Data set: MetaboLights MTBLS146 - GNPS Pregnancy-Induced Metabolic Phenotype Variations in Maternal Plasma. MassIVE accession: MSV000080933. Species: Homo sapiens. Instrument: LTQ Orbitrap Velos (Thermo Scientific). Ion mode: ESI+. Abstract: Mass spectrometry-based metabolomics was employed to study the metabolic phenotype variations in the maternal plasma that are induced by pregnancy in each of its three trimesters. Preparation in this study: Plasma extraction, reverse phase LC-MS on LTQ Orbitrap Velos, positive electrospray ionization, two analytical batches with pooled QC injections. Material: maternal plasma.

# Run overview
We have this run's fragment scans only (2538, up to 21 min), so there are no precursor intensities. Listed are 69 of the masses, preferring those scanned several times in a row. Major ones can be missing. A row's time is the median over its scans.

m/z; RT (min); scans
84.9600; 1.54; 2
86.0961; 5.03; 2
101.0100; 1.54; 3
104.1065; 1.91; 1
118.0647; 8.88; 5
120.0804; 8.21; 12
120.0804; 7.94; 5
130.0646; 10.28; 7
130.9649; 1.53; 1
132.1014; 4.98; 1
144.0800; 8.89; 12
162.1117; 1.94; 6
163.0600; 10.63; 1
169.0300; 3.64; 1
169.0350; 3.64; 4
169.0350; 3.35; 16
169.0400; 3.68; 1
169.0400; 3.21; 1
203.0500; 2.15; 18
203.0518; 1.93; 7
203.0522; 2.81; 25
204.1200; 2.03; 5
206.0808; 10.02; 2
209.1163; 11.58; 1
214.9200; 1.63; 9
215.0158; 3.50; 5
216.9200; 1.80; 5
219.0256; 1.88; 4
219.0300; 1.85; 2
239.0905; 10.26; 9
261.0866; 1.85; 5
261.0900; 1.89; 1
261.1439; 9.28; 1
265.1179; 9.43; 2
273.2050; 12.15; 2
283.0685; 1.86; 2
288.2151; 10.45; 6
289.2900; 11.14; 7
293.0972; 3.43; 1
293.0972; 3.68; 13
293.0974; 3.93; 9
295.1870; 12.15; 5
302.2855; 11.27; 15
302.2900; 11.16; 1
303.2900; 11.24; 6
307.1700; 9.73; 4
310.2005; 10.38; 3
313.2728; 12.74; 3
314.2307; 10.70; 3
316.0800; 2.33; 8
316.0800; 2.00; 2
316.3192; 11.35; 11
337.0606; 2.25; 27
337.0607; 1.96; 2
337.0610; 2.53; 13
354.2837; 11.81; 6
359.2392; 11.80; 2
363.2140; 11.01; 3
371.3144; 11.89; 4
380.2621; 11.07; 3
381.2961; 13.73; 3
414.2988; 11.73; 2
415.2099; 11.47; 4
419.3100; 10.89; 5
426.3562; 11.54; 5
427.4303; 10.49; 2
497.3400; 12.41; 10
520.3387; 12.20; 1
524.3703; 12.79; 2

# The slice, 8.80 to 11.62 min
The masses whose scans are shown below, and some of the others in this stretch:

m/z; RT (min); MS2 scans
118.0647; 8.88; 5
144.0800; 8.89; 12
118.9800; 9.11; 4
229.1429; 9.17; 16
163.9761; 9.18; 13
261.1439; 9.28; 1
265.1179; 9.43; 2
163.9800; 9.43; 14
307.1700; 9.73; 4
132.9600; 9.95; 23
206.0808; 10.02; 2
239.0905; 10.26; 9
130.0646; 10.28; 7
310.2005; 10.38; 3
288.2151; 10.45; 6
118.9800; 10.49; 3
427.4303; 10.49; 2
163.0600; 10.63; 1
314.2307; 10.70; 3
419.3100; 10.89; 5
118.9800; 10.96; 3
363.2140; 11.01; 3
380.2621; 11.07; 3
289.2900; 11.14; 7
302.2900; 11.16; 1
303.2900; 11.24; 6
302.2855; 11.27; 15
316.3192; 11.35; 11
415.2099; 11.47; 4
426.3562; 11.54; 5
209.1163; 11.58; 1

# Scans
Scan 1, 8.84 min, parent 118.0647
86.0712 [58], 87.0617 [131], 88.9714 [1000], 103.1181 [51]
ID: Ion formula probably C8H8N+. This scan alone may not settle the call. Some main peaks are unassigned, so the spectrum may be mixed.

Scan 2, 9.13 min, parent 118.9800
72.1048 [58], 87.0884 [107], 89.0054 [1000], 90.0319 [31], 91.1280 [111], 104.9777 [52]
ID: Likely inorganic or metal-containing ion. This scan alone may not settle the call.

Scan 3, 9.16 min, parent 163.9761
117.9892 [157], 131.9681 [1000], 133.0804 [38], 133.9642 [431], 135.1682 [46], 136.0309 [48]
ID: Likely inorganic or metal-containing ion. This scan alone may not settle the call.

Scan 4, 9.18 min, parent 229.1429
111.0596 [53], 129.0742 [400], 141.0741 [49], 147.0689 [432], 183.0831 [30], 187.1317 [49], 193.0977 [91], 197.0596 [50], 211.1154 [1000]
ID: Ion formula C12H21O4+; adduct and structure open. This scan alone may not settle the call. Some main peaks are unassigned, so the spectrum may be mixed.

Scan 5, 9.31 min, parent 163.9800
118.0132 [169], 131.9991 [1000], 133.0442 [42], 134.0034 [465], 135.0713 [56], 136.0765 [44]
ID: Likely inorganic or metal-containing ion. This scan alone may not settle the call.

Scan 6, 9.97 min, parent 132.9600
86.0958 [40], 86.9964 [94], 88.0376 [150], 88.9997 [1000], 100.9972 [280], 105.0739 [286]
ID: Likely inorganic or metal-containing ion. This scan alone may not settle the call.

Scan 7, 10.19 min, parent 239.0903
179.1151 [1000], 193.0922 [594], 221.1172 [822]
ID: Ion formula probably C12H15O5+. This scan alone may not settle the call. Some main peaks are unassigned, so the spectrum may be mixed.

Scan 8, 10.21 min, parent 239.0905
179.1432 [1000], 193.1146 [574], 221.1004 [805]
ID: Ion formula probably C12H15O5+. This scan alone may not settle the call. Some main peaks are unassigned, so the spectrum may be mixed.

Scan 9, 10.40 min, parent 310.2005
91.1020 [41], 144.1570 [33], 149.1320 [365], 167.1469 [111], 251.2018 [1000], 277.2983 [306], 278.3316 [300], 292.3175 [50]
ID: Ion formula C15H29NNaO4+; adduct and structure open. This ion alone may not settle the call. Some main peaks are unassigned, so the spectrum may be mixed.

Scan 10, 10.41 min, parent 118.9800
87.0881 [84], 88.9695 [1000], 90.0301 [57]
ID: Likely inorganic or metal-containing ion. This scan alone may not settle the call.

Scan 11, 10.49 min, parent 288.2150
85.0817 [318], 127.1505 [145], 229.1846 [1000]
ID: Ion formula probably C15H30NO4+. This scan alone may not settle the call. Some main peaks are unassigned, so the spectrum may be mixed.

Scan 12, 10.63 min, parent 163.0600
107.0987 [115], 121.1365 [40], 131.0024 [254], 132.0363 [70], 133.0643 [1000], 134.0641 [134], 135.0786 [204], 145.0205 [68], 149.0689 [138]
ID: Ion formula probably C6H11O5+. This scan alone may not settle the call. Some main peaks are unassigned, so the spectrum may be mixed.

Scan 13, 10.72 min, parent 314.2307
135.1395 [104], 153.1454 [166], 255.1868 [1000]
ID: Ion formula probably C17H32NO4+. This scan alone may not settle the call. Some main peaks are unassigned, so the spectrum may be mixed.

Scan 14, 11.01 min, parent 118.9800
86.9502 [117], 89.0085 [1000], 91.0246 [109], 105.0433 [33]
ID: Likely inorganic or metal-containing ion. This scan alone may not settle the call.

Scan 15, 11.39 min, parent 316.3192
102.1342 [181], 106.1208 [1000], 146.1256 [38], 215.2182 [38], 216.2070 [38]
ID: Ion formula probably C19H42NO2+. This scan alone may not settle the call. Some main peaks are unassigned, so the spectrum may be mixed.

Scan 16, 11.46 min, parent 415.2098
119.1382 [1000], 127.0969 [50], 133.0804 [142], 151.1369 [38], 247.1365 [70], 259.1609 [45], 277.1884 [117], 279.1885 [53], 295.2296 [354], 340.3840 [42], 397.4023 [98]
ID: Ion formula probably C24H31O6+. This scan alone may not settle the call. Some main peaks are unassigned, so the spectrum may be mixed.

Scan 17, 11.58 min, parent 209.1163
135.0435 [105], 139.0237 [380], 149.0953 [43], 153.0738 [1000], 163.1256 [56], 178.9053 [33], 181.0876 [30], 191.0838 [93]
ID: Ion formula C12H17O3+; adduct and structure open. This scan alone may not settle the call. Some main peaks are unassigned, so the spectrum may be mixed.

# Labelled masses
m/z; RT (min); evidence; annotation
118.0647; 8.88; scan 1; tentatively C8H8N+ (the spectrum may be mixed)
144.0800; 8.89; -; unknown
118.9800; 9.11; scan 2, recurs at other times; probably an inorganic or metal-containing ion (perhaps background, or a peak's tail)
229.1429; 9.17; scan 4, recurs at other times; probably C12H21O4+ (the spectrum may be mixed) (perhaps background, or a peak's tail)
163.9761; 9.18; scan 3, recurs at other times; probably an inorganic or metal-containing ion (perhaps background, or a peak's tail)
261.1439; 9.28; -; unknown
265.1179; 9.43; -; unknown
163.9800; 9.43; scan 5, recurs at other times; probably an inorganic or metal-containing ion (perhaps background, or a peak's tail)
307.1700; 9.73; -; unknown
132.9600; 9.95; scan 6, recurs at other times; probably an inorganic or metal-containing ion (perhaps background, or a peak's tail)
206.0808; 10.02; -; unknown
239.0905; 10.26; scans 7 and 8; tentatively C12H15O5+ (the spectrum may be mixed)
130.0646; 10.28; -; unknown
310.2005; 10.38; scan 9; probably C15H29NNaO4+ (the spectrum may be mixed)
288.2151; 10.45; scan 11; tentatively C15H30NO4+ (the spectrum may be mixed)
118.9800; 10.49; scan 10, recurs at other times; probably an inorganic or metal-containing ion (perhaps background, or a peak's tail)
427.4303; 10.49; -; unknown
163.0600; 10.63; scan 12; tentatively C6H11O5+ (the spectrum may be mixed)
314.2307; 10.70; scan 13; tentatively C17H32NO4+ (the spectrum may be mixed)
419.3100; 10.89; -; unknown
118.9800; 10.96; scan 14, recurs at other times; probably an inorganic or metal-containing ion (perhaps background, or a peak's tail)
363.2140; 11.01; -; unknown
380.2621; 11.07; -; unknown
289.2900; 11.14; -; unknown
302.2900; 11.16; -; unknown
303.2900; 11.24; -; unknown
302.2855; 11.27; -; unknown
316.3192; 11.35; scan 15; tentatively C19H42NO2+ (the spectrum may be mixed)
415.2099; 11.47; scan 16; tentatively C24H31O6+ (the spectrum may be mixed)
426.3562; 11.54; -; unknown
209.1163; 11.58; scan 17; probably C12H17O3+ (the spectrum may be mixed)